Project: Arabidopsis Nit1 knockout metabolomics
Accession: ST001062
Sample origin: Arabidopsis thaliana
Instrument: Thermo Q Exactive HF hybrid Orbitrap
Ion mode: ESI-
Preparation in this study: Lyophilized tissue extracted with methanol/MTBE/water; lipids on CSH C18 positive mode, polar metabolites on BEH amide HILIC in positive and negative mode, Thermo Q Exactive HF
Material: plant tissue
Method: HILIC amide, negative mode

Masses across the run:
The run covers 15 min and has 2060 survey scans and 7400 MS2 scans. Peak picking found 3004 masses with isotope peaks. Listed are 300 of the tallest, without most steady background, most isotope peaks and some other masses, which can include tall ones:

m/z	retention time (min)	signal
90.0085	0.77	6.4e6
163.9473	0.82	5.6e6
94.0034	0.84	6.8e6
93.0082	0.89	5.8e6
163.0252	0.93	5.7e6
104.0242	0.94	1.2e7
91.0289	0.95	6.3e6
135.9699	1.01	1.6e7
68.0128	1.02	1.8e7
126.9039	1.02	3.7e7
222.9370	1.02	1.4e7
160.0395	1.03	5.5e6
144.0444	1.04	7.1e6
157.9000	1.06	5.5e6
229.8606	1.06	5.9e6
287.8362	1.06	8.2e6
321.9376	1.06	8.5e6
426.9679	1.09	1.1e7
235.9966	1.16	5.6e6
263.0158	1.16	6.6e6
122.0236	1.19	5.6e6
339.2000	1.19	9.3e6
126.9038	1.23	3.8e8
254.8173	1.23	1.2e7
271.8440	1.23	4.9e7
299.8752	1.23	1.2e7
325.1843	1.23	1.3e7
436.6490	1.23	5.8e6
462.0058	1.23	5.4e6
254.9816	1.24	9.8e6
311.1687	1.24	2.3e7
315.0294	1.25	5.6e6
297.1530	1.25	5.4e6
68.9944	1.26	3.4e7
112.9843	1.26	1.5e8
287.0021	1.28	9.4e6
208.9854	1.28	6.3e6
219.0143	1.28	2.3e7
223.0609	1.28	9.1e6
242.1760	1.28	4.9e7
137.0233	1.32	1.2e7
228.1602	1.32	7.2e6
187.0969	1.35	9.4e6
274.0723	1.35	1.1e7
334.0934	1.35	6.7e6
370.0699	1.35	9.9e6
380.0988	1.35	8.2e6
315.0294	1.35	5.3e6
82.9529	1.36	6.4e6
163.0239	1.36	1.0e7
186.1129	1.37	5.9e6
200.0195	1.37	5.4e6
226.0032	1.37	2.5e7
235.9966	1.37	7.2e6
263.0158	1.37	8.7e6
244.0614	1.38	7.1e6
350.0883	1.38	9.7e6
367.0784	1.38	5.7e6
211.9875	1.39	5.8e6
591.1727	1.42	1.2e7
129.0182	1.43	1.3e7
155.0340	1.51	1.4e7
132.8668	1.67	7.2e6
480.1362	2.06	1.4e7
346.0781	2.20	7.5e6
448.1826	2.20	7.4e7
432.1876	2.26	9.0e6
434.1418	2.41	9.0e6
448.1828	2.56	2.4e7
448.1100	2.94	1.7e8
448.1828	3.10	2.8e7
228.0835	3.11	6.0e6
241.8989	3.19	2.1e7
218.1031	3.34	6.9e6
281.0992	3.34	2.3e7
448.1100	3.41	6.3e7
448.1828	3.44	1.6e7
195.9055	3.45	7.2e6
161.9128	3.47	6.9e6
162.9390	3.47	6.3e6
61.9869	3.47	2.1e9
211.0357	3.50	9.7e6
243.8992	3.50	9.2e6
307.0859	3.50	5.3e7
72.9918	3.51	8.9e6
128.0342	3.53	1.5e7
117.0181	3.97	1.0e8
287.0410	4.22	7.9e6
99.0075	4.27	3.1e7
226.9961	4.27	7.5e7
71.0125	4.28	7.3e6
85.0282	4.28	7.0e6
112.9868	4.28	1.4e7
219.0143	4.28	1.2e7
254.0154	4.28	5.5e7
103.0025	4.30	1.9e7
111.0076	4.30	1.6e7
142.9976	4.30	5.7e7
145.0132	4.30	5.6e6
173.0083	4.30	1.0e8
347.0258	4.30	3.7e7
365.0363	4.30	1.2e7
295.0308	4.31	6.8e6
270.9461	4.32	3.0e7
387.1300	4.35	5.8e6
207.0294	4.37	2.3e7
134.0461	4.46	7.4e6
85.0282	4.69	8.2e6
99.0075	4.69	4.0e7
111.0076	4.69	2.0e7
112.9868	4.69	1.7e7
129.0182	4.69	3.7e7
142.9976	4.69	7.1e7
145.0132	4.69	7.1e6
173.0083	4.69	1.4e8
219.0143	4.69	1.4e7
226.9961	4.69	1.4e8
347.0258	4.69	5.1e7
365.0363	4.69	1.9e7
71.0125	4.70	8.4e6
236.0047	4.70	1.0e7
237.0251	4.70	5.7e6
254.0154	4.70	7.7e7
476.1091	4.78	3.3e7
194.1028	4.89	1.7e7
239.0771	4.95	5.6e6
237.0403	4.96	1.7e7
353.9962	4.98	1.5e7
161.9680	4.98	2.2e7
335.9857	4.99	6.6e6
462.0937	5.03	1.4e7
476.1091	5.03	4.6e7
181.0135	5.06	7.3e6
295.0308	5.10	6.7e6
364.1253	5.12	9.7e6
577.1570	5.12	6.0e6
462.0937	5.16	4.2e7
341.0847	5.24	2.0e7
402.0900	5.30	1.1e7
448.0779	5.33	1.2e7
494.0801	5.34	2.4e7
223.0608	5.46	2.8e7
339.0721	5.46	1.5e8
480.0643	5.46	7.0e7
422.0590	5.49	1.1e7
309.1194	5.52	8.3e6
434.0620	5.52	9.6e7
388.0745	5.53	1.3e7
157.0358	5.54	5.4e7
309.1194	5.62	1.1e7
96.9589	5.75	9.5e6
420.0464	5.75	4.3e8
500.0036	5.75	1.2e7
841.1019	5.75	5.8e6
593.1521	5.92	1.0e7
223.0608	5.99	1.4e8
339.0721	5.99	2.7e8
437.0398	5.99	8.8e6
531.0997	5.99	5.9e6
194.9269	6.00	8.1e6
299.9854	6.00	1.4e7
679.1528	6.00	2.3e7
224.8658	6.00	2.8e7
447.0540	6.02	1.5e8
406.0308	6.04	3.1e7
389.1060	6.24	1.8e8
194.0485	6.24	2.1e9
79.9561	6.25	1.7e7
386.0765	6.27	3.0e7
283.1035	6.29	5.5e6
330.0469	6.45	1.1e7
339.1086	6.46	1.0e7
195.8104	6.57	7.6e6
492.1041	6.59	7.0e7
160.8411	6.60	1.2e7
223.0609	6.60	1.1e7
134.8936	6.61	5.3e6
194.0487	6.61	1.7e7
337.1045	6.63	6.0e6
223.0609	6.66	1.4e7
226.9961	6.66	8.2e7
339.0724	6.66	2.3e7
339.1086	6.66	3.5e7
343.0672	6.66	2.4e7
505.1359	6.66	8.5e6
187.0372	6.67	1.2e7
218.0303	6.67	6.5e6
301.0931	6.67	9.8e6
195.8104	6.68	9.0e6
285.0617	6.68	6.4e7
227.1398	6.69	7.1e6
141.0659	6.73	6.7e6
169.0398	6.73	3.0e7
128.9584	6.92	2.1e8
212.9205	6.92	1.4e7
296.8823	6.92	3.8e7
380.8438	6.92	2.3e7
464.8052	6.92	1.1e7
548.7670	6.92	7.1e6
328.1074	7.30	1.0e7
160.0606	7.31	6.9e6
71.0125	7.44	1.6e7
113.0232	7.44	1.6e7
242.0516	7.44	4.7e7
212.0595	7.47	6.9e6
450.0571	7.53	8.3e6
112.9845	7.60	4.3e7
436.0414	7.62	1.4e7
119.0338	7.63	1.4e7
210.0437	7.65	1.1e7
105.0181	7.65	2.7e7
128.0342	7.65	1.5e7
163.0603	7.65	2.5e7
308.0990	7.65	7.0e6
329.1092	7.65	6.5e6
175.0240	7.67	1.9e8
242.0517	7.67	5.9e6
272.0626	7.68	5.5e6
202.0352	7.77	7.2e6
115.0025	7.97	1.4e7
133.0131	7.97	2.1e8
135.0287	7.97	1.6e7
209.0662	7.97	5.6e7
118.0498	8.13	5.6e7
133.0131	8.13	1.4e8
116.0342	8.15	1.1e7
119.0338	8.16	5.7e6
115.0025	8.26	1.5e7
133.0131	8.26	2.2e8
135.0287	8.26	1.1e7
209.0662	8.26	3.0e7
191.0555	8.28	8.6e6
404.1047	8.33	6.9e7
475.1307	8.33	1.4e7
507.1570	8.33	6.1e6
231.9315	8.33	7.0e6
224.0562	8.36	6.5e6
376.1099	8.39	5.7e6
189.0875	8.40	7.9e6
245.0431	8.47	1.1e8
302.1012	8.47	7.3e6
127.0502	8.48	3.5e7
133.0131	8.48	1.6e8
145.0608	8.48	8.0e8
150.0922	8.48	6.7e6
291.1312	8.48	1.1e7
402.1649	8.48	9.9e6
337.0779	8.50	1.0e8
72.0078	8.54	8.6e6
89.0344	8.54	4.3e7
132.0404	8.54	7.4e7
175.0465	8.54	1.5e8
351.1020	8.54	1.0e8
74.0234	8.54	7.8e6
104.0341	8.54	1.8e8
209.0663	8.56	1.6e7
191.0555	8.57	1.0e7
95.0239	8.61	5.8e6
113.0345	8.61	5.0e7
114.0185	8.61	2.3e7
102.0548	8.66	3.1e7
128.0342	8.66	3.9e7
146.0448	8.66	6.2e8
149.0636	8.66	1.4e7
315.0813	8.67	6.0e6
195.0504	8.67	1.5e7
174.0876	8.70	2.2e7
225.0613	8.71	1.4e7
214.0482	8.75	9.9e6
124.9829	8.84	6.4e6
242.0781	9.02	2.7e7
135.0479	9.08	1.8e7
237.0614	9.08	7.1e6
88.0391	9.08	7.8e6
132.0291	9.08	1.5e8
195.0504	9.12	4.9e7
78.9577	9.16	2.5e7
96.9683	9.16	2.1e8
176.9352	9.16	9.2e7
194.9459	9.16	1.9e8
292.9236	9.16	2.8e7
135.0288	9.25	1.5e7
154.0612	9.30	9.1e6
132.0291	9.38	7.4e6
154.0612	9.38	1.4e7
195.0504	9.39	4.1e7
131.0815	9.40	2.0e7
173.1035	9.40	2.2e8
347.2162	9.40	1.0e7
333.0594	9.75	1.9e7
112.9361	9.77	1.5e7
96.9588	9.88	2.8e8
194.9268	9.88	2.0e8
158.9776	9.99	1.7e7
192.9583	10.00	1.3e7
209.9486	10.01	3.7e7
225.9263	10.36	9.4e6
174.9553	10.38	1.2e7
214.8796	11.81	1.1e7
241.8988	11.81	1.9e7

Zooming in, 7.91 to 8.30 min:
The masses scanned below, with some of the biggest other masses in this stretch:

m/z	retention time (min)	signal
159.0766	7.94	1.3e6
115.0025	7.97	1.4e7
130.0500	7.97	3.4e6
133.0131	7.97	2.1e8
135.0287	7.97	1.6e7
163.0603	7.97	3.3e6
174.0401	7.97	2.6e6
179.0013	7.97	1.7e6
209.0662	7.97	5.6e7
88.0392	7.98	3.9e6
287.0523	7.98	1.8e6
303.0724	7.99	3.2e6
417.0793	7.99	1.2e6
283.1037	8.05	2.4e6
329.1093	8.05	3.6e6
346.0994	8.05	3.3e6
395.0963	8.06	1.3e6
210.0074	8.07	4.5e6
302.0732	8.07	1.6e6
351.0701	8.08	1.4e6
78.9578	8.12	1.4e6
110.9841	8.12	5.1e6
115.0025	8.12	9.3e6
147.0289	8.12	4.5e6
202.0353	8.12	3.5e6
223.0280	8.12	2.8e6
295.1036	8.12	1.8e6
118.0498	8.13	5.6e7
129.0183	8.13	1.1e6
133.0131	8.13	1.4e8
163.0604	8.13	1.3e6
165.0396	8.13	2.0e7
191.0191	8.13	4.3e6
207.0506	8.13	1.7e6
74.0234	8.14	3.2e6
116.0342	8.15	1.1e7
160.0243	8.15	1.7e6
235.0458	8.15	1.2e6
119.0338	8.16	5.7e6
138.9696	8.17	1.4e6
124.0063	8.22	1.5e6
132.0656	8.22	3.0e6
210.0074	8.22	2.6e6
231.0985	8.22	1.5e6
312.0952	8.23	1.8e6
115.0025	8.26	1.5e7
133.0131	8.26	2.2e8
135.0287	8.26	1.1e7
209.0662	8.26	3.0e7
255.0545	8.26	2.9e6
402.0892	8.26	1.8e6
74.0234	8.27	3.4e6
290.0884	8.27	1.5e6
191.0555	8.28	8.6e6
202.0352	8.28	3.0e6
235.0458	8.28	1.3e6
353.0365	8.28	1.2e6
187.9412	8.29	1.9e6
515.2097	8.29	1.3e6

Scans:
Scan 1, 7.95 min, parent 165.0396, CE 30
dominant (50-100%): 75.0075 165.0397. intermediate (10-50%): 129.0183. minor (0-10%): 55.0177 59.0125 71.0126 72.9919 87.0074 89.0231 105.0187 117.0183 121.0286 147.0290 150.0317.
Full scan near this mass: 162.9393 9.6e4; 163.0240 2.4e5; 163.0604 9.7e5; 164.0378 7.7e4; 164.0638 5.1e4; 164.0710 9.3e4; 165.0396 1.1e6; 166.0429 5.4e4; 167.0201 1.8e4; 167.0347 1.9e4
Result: Ion formula C5H9O6-; adduct and structure open.
Peaks: 165.0397 = precursor; 147.0290 = C5H7O5- loss of H2O; 129.0183 = C5H5O4- loss of 2 H2O; 75.0075 = C2H3O3- loss of C3H6O3; 55.0177 = C3H3O-

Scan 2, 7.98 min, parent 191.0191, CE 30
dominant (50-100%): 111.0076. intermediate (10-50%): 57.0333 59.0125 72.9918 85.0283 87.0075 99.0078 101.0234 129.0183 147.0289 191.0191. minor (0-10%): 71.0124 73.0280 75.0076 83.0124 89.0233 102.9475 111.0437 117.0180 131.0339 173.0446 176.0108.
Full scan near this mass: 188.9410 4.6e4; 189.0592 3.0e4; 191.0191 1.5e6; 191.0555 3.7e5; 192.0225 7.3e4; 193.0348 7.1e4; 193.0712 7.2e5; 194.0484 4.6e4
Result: Likely formula C6H8O7 ([M-H]-, ion C6H7O7-).
Candidates for C6H8O7 [M-H]-, with the chance of each: Citric acid, O=C(O)CC(O)(CC(=O)O)C(=O)O, p=44%; Isocitric acid, O=C(O)CC(C(=O)O)C(O)C(=O)O, p=8%; 2,3,4,5-tetrahydroxy-6-oxohex-2-enoic acid, O=CC(O)C(O)C(O)=C(O)C(=O)O, p=7%; none of these, p=41%
Peaks: 191.0191 = precursor; 147.0289 = C5H7O5- loss of CO2; 129.0183 = C5H5O4- loss of CH2O3; 117.0180 = C4H5O4- loss of C2H2O3; 111.0076 = C5H3O3- loss of CH4O4; 101.0234 = C4H5O3- loss of C2H2O4; 99.0078 = C4H3O3- loss of C2H4O4; 87.0075 = C3H3O3-; 85.0283 = C4H5O2-; 72.9918 = C2HO3-; 71.0124 = C3H3O2-; 59.0125 = C2H3O2-; 57.0333 = C3H5O-

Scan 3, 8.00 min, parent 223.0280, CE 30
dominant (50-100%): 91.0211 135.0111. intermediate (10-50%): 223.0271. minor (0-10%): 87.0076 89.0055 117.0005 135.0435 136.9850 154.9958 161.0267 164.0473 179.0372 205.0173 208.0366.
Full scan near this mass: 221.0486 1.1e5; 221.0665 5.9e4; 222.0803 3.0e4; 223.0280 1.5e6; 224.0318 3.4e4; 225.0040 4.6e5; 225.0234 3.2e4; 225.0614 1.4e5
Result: Likely formula C7H12O6S ([M-H]-, ion C7H11O6S-).
Candidates for C7H12O6S [M-H]-, with the chance of each: O=C(O)C(O)CCSCC(O)C(=O)O (in silico), p=14%; none of these, p=86%
Peaks: 223.0271 = precursor; 179.0372 = C6H11O4S- loss of CO2; 135.0111 = C4H7O3S- loss of C3H4O3; 91.0211 = C3H7OS-; 89.0055 = C3H5OS-; 87.0076 = C3H3O3-

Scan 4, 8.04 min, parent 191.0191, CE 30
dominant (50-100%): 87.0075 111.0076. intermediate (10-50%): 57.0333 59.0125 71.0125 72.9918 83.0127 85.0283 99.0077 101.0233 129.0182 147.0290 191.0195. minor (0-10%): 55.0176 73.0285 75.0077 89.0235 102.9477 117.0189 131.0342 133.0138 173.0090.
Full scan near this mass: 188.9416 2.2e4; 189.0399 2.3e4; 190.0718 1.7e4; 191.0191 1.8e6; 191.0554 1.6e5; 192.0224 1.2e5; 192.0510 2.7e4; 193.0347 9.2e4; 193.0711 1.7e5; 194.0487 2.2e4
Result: Likely formula C6H8O7 ([M-H]-, ion C6H7O7-).
Candidates for C6H8O7 [M-H]-, with the chance of each: Citric acid, O=C(O)CC(O)(CC(=O)O)C(=O)O, p=43%; Isocitric acid, O=C(O)CC(C(=O)O)C(O)C(=O)O, p=8%; 2,3,4,5-tetrahydroxy-6-oxohex-2-enoic acid, O=CC(O)C(O)C(O)=C(O)C(=O)O, p=7%; none of these, p=42%
Peaks: 191.0195 = precursor; 147.0290 = C5H7O5- loss of CO2; 133.0138 = C4H5O5- loss of C2H2O2; 129.0182 = C5H5O4- loss of CH2O3; 111.0076 = C5H3O3- loss of CH4O4; 101.0233 = C4H5O3- loss of C2H2O4; 99.0077 = C4H3O3- loss of C2H4O4; 87.0075 = C3H3O3-; 85.0283 = C4H5O2-; 83.0127 = C4H3O2-; 75.0077 = C2H3O3-; 72.9918 = C2HO3-; 71.0125 = C3H3O2-; 59.0125 = C2H3O2-; 57.0333 = C3H5O-

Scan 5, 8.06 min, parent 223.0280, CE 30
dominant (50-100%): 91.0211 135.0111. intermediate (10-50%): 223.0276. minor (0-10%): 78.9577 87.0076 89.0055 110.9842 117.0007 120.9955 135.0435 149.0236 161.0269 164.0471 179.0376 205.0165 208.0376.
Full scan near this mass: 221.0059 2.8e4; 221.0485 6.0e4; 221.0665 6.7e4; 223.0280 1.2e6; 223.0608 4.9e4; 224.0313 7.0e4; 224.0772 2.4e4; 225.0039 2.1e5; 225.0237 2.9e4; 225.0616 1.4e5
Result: Likely formula C7H12O6S ([M-H]-, ion C7H11O6S-).
Candidates for C7H12O6S [M-H]-, with the chance of each: O=C(O)C(O)CCSCC(O)C(=O)O (in silico), p=14%; none of these, p=86%
Peaks: 223.0276 = precursor; 179.0376 = C6H11O4S- loss of CO2; 135.0111 = C4H7O3S- loss of C3H4O3; 91.0211 = C3H7OS-; 89.0055 = C3H5OS-; 87.0076 = C3H3O3-

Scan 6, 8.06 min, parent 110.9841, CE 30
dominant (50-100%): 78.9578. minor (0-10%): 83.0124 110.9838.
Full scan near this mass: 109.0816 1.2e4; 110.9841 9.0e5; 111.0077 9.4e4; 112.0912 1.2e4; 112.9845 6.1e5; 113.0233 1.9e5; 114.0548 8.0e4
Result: Tentatively Methyl dihydrogen phosphate, COP(=O)(O)O (CH5O4P, [M-H]-). A better scan would help confirm this.
Candidates for CH5O4P [M-H]-, with the chance of each: Methyl dihydrogen phosphate, COP(=O)(O)O, p=69%; none of these, p=31%
Peaks: 110.9838 = precursor; 78.9578 = O3P- loss of CH4O

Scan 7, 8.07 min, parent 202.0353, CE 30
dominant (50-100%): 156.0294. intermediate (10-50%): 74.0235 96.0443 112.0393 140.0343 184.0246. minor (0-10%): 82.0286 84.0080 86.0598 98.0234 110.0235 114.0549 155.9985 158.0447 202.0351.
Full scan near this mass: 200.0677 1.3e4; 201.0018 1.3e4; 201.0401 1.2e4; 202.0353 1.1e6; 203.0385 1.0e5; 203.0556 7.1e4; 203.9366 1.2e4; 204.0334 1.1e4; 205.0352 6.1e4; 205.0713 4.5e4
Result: Ion formula C7H8NO6-; adduct and structure open. Likely class: Carboxylic acids and derivatives.
Peaks: 202.0351 = precursor; 184.0246 = C7H6NO5- loss of H2O; 156.0294 = C6H6NO4- loss of CH2O2; 140.0343 = C6H6NO3- loss of CH2O3; 112.0393 = C5H6NO2- loss of C2H2O4; 110.0235 = C5H4NO2- loss of C2H4O4; 96.0443 = C5H6NO-; 86.0598 = C4H8NO-; 82.0286 = C4H4NO-; 74.0235 = C2H4NO2-

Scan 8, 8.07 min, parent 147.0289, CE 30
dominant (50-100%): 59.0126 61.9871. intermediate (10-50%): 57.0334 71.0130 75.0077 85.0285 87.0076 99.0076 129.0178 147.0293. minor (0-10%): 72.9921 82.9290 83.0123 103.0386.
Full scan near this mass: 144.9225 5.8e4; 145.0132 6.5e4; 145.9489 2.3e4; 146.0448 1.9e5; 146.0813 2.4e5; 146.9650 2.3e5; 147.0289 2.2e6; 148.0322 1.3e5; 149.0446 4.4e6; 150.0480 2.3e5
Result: Ion formula C5H7O5-; adduct and structure open.
Peaks: 147.0293 = precursor; 129.0178 = C5H5O4- loss of H2O; 103.0386 = C4H7O3- loss of CO2; 99.0076 = C4H3O3- loss of CH4O2; 87.0076 = C3H3O3- loss of C2H4O2; 85.0285 = C4H5O2- loss of CH2O3; 83.0123 = C4H3O2- loss of CH2O2 + H2O; 75.0077 = C2H3O3- loss of C3H4O2; 72.9921 = C2HO3- loss of C3H6O2; 71.0130 = C3H3O2- loss of C2H4O3; 59.0126 = C2H3O2- loss of C3H4O3; 57.0334 = C3H5O- loss of C2H2O4

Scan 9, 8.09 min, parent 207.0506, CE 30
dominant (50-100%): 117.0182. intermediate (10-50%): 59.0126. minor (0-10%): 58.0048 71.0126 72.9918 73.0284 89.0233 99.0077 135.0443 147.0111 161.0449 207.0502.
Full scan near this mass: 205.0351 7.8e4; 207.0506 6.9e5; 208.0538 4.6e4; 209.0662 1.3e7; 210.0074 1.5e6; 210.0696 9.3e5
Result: Ion formula C7H11O7-; adduct and structure open.
Peaks: 207.0502 = precursor; 117.0182 = C4H5O4- loss of C3H6O3; 89.0233 = C3H5O3-; 73.0284 = C3H5O2-; 71.0126 = C3H3O2-; 59.0126 = C2H3O2-

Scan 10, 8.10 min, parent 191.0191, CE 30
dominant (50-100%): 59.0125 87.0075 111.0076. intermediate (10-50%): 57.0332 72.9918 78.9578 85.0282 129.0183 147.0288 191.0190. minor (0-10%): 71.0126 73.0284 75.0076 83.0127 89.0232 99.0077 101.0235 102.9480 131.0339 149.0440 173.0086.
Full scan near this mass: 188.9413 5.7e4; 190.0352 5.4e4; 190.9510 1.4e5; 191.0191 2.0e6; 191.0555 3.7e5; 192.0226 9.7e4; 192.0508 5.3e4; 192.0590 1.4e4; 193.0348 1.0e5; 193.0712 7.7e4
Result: Likely formula C6H8O7 ([M-H]-, ion C6H7O7-).
Candidates for C6H8O7 [M-H]-, with the chance of each: Citric acid, O=C(O)CC(O)(CC(=O)O)C(=O)O, p=44%; Isocitric acid, O=C(O)CC(C(=O)O)C(O)C(=O)O, p=8%; 2,3,4,5-tetrahydroxy-6-oxohex-2-enoic acid, O=CC(O)C(O)C(O)=C(O)C(=O)O, p=7%; none of these, p=41%
Peaks: 191.0190 = precursor; 147.0288 = C5H7O5- loss of CO2; 129.0183 = C5H5O4- loss of CH2O3; 111.0076 = C5H3O3- loss of CH4O4; 101.0235 = C4H5O3- loss of C2H2O4; 99.0077 = C4H3O3- loss of C2H4O4; 87.0075 = C3H3O3-; 85.0282 = C4H5O2-; 72.9918 = C2HO3-; 71.0126 = C3H3O2-; 59.0125 = C2H3O2-; 57.0332 = C3H5O-

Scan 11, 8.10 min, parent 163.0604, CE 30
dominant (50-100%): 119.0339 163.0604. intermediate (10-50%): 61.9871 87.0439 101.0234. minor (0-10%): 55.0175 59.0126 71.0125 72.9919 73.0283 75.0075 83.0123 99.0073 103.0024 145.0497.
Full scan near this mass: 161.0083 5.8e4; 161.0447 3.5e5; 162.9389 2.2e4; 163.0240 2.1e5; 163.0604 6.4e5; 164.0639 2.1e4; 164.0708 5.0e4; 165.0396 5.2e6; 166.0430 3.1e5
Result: Tentative composition C6H11O5-.
Peaks: 163.0604 = precursor; 119.0339 = C4H7O4- loss of C2H4O; 101.0234 = C4H5O3- loss of C2H6O2; 99.0073 = C4H3O3-; 87.0439 = C4H7O2- loss of C2H4O3; 73.0283 = C3H5O2- loss of C3H6O3; 59.0126 = C2H3O2-

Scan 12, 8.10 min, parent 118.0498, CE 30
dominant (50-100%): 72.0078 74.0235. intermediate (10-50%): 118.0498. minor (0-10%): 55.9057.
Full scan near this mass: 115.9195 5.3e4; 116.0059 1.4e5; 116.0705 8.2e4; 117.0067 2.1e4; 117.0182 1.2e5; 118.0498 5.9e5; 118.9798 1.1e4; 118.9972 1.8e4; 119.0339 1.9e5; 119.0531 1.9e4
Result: Likely formula C4H9NO3 ([M-H]-, ion C4H8NO3-).
Candidates for C4H9NO3 [M-H]-, with the chance of each: threonine, CC(O)C(N)C(=O)O, p=12%; O-methylserine, COCC(N)C(=O)O, p=5%; none of these, p=83%
Peaks: 118.0498 = precursor; 74.0235 = C2H4NO2- loss of C2H4O; 72.0078 = C2H2NO2- loss of C2H6O

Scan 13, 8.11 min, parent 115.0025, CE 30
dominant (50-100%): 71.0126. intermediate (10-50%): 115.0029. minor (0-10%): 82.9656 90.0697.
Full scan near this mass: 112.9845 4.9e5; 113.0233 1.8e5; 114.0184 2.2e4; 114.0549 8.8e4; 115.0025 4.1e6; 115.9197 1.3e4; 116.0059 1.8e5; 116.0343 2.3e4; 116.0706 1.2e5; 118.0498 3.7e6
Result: Likely formula C4H4O4 ([M-H]-, ion C4H3O4-).
Candidates for C4H4O4 [M-H]-, with the chance of each: Fumaric acid, O=C(O)C=CC(=O)O, p=41%; 3-hydroxy-4-oxobut-2-enoic acid, O=CC(O)=CC(=O)O, p=3%; none of these, p=56%
Peaks: 115.0029 = precursor; 71.0126 = C3H3O2- loss of CO2

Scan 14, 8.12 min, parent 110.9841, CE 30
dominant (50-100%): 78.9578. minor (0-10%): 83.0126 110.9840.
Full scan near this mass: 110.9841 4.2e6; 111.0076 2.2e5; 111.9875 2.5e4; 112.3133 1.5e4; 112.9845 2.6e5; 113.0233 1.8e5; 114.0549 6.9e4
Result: Tentatively Methyl dihydrogen phosphate, COP(=O)(O)O (CH5O4P, [M-H]-). A better scan would help confirm this.
Candidates for CH5O4P [M-H]-, with the chance of each: Methyl dihydrogen phosphate, COP(=O)(O)O, p=69%; none of these, p=31%
Peaks: 110.9840 = precursor; 78.9578 = O3P- loss of CH4O

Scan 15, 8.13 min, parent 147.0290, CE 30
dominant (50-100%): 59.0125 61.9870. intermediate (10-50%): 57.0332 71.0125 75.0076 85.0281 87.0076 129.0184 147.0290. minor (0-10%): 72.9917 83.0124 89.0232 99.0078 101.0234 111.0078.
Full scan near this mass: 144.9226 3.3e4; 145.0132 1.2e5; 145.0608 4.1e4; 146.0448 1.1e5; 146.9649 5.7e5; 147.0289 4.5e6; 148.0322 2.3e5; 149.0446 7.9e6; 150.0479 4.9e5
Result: Ion formula C5H7O5-; adduct and structure open.
Peaks: 147.0290 = precursor; 129.0184 = C5H5O4- loss of H2O; 111.0078 = C5H3O3- loss of 2 H2O; 101.0234 = C4H5O3- loss of CH2O2; 99.0078 = C4H3O3- loss of CH4O2; 89.0232 = C3H5O3- loss of C2H2O2; 87.0076 = C3H3O3- loss of C2H4O2; 85.0281 = C4H5O2- loss of CH2O3; 83.0124 = C4H3O2- loss of CH2O2 + H2O; 75.0076 = C2H3O3- loss of C3H4O2; 72.9917 = C2HO3- loss of C3H6O2; 71.0125 = C3H3O2- loss of C2H4O3; 59.0125 = C2H3O2- loss of C3H4O3; 57.0332 = C3H5O- loss of C2H2O4

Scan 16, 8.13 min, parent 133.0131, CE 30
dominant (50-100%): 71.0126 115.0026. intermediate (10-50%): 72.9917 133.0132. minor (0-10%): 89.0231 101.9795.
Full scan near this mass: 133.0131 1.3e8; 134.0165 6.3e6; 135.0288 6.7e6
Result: Ion formula C4H5O5-; adduct and structure open.
Peaks: 133.0132 = precursor; 115.0026 = C4H3O4- loss of H2O; 89.0231 = C3H5O3- loss of CO2; 72.9917 = C2HO3- loss of C2H4O2; 71.0126 = C3H3O2- loss of CH2O3

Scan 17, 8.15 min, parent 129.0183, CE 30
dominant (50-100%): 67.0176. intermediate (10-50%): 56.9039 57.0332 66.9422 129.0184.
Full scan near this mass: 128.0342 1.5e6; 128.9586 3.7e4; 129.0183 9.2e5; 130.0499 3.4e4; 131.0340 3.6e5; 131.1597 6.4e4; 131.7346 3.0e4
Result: Tentative composition C5H5O4-.
Peaks: 129.0184 = precursor; 67.0176 = C4H3O- loss of CH2O3; 57.0332 = C3H5O- loss of C2O3

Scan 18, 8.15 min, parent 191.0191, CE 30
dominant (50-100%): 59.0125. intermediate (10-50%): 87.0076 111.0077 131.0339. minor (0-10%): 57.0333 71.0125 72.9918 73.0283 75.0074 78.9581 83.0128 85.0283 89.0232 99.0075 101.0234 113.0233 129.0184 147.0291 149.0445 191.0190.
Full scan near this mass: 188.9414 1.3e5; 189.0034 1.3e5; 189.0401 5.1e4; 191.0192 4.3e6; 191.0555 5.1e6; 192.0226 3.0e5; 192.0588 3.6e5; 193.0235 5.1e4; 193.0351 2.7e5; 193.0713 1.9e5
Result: Likely formula C6H8O7 ([M-H]-, ion C6H7O7-).
Candidates for C6H8O7 [M-H]-, with the chance of each: Citric acid, O=C(O)CC(O)(CC(=O)O)C(=O)O, p=44%; Isocitric acid, O=C(O)CC(C(=O)O)C(O)C(=O)O, p=8%; 2,3,4,5-tetrahydroxy-6-oxohex-2-enoic acid, O=CC(O)C(O)C(O)=C(O)C(=O)O, p=7%; none of these, p=41%
Peaks: 191.0190 = precursor; 147.0291 = C5H7O5- loss of CO2; 129.0184 = C5H5O4- loss of CH2O3; 111.0077 = C5H3O3- loss of CH4O4; 87.0076 = C3H3O3-; 85.0283 = C4H5O2-; 59.0125 = C2H3O2-; 57.0333 = C3H5O-

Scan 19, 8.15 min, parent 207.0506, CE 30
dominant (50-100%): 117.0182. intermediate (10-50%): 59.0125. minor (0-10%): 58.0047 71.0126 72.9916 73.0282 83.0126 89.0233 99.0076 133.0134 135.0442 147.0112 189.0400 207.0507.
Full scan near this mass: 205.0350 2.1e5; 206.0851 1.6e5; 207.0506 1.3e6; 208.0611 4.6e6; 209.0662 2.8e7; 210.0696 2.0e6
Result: Ion formula C7H11O7-; adduct and structure open.
Peaks: 207.0507 = precursor; 117.0182 = C4H5O4- loss of C3H6O3; 89.0233 = C3H5O3-; 72.9916 = C2HO3-; 71.0126 = C3H3O2-; 59.0125 = C2H3O2-

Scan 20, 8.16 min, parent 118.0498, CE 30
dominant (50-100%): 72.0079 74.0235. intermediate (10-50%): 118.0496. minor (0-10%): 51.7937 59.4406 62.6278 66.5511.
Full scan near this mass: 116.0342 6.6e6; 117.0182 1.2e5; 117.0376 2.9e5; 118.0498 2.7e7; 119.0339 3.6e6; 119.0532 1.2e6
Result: Best structure, with high confidence: threonine, CC(O)C(N)C(=O)O (C4H9NO3, [M-H]-). Likely class: Carboxylic acids and derivatives.
Candidates for C4H9NO3 [M-H]-, with the chance of each: threonine, CC(O)C(N)C(=O)O, p=93%; none of these, p=7%
Peaks: 118.0496 = precursor; 74.0235 = C2H4NO2- glycinate; 72.0079 = C2H2NO2- loss of C2H6O

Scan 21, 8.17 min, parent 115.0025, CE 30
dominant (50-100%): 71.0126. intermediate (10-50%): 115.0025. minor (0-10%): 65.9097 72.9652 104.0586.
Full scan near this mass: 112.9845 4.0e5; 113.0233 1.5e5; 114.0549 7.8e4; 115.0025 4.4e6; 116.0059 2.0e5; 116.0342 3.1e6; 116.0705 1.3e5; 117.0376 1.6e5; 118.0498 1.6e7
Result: Likely formula C4H4O4 ([M-H]-, ion C4H3O4-).
Candidates for C4H4O4 [M-H]-, with the chance of each: Fumaric acid, O=C(O)C=CC(=O)O, p=41%; 3-hydroxy-4-oxobut-2-enoic acid, O=CC(O)=CC(=O)O, p=4%; none of these, p=55%
Peaks: 115.0025 = precursor; 71.0126 = C3H3O2- loss of CO2

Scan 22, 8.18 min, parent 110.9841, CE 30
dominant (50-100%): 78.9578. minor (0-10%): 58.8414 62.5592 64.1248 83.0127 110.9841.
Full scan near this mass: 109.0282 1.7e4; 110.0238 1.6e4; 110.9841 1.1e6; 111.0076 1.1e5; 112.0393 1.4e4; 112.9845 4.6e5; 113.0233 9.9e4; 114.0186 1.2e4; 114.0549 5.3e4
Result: Tentatively Methyl dihydrogen phosphate, COP(=O)(O)O (CH5O4P, [M-H]-). A better scan would help confirm this.
Candidates for CH5O4P [M-H]-, with the chance of each: Methyl dihydrogen phosphate, COP(=O)(O)O, p=69%; none of these, p=31%
Peaks: 110.9841 = precursor; 78.9578 = O3P- loss of CH4O

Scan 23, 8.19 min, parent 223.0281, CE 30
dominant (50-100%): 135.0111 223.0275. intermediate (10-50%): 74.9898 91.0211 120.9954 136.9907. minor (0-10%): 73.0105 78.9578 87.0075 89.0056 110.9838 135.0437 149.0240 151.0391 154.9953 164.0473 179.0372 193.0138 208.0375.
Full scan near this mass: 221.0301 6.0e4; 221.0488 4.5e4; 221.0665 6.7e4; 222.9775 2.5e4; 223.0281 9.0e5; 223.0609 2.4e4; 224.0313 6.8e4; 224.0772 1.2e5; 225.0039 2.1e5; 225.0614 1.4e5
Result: Likely formula C7H12O6S ([M-H]-, ion C7H11O6S-).
Candidates for C7H12O6S [M-H]-, with the chance of each: O=C(O)C(O)CCSCC(O)C(=O)O (in silico), p=16%; CC(O)(CSCC(O)C(=O)O)C(=O)O (in silico), p=3%; none of these, p=81%
Peaks: 223.0275 = precursor; 136.9907 = C3H5O4S- loss of C4H6O2; 135.0111 = C4H7O3S- loss of C3H4O3; 120.9954 = C3H5O3S-; 91.0211 = C3H7OS-; 87.0075 = C3H3O3-; 74.9898 = C2H3OS-; 73.0105 = C3H5S-

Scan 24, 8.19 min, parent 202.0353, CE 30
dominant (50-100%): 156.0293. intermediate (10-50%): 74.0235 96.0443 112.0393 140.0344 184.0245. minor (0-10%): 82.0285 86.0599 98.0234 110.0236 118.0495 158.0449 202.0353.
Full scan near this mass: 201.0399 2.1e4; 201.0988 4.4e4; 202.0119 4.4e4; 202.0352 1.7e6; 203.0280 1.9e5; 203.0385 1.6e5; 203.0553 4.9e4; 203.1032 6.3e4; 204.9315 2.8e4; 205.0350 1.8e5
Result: Ion formula C7H8NO6-; adduct and structure open. Likely class: Carboxylic acids and derivatives.
Peaks: 202.0353 = precursor; 184.0245 = C7H6NO5- loss of H2O; 156.0293 = C6H6NO4- loss of CH2O2; 140.0344 = C6H6NO3- loss of CH2O3; 118.0495 = C4H8NO3- loss of C3O3; 112.0393 = C5H6NO2- loss of C2H2O4; 110.0236 = C5H4NO2- loss of C2H4O4; 96.0443 = C5H6NO-; 82.0285 = C4H4NO-; 74.0235 = C2H4NO2-

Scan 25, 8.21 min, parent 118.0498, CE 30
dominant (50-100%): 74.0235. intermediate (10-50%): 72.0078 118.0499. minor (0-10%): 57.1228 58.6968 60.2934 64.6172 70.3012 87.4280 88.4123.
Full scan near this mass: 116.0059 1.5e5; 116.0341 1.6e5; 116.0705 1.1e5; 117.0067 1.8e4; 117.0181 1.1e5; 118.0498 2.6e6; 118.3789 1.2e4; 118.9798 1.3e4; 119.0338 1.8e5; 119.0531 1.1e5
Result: Best structure, with high confidence: threonine, CC(O)C(N)C(=O)O (C4H9NO3, [M-H]-).
Candidates for C4H9NO3 [M-H]-, with the chance of each: threonine, CC(O)C(N)C(=O)O, p=93%; none of these, p=7%
Peaks: 118.0499 = precursor; 74.0235 = C2H4NO2- glycinate; 72.0078 = C2H2NO2- loss of C2H6O

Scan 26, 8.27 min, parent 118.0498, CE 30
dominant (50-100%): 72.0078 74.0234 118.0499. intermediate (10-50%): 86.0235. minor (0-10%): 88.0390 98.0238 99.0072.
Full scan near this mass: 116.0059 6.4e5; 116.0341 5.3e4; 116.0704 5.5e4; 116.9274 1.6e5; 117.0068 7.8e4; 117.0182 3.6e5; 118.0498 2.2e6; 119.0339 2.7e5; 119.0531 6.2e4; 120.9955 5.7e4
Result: Likely formula C4H9NO3 ([M-H]-, ion C4H8NO3-).
Candidates for C4H9NO3 [M-H]-, with the chance of each: threonine, CC(O)C(N)C(=O)O, p=25%; 2,3-dihydroxybutanamide, CC(O)C(O)C(N)=O, p=16%; O-methylserine, COCC(N)C(=O)O, p=9%; none of these, p=50%
Peaks: 118.0499 = precursor; 88.0390 = C3H6NO2- loss of CH2O; 86.0235 = C3H4NO2- loss of CH4O; 74.0234 = C2H4NO2- loss of C2H4O; 72.0078 = C2H2NO2- loss of C2H6O

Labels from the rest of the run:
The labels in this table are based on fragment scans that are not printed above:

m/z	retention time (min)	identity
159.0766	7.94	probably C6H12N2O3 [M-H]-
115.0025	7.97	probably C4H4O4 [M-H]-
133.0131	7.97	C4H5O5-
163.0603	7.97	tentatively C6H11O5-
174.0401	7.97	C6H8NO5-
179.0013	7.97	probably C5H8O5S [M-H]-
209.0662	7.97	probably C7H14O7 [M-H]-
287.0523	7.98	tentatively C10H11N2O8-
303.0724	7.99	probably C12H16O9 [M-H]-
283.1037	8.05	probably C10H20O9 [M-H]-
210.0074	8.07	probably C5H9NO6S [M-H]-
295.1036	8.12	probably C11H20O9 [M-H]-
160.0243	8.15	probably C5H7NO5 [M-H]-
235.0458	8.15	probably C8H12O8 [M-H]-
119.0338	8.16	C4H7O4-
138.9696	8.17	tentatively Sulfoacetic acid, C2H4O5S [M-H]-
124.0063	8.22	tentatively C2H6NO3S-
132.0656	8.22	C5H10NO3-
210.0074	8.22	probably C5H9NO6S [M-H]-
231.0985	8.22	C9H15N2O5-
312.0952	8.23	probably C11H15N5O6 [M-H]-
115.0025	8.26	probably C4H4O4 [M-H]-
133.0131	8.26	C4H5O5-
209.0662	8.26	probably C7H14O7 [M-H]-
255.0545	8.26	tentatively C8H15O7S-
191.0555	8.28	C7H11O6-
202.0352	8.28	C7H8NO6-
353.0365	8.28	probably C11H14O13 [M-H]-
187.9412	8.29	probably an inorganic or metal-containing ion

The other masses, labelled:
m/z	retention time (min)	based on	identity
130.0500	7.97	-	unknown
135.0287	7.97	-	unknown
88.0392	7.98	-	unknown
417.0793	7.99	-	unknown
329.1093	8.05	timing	probably [M+HCOO]- of the molecule that gives 283.1037 (C10H20O9)
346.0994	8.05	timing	probably [M+NO3]- of the molecule that gives 283.1037 (C10H20O9)
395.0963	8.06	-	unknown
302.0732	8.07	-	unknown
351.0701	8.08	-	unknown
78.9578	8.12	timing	probably an in-source fragment of the molecule that gives 110.9841 (tentatively Methyl dihydrogen phosphate)
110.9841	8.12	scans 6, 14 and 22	tentatively Methyl dihydrogen phosphate, CH5O4P [M-H]-
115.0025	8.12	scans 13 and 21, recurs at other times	probably C4H4O4 [M-H]- (perhaps background, or a peak's tail)
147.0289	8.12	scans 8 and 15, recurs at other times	C5H7O5- (perhaps background, or a peak's tail)
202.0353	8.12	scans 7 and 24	C7H8NO6-
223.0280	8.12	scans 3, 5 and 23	probably C7H12O6S [M-H]-
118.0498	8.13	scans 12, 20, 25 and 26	threonine, C4H9NO3 [M-H]-
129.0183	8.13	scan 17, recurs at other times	tentatively C5H5O4- (perhaps background, or a peak's tail)
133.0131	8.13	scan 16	C4H5O5-
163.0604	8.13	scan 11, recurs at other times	tentatively C6H11O5- (perhaps background, or a peak's tail)
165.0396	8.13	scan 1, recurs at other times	C5H9O6- (perhaps background, or a peak's tail)
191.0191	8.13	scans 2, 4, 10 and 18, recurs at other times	probably C6H8O7 [M-H]- (perhaps background, or a peak's tail)
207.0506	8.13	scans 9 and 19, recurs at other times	C7H11O7- (perhaps background, or a peak's tail)
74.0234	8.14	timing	probably an in-source fragment of the molecule that gives 118.0498 (threonine)
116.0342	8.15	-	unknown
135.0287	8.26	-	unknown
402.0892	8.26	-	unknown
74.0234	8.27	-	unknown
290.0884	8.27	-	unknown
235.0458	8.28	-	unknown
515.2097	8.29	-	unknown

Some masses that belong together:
- At 8.05 min, 3 masses probably come from one molecule, C10H20O9: 283.1037 [M-H]-, 329.1093 [M+HCOO]- and 346.0994 [M+NO3]-.
- At 8.12 min, 2 masses probably come from one molecule, tentatively Methyl dihydrogen phosphate (CH5O4P): 110.9841 [M-H]- and 78.9578 fragment.
- At 8.13 min, 2 masses probably come from one molecule, threonine (C4H9NO3): 118.0498 [M-H]- and 74.0234 fragment.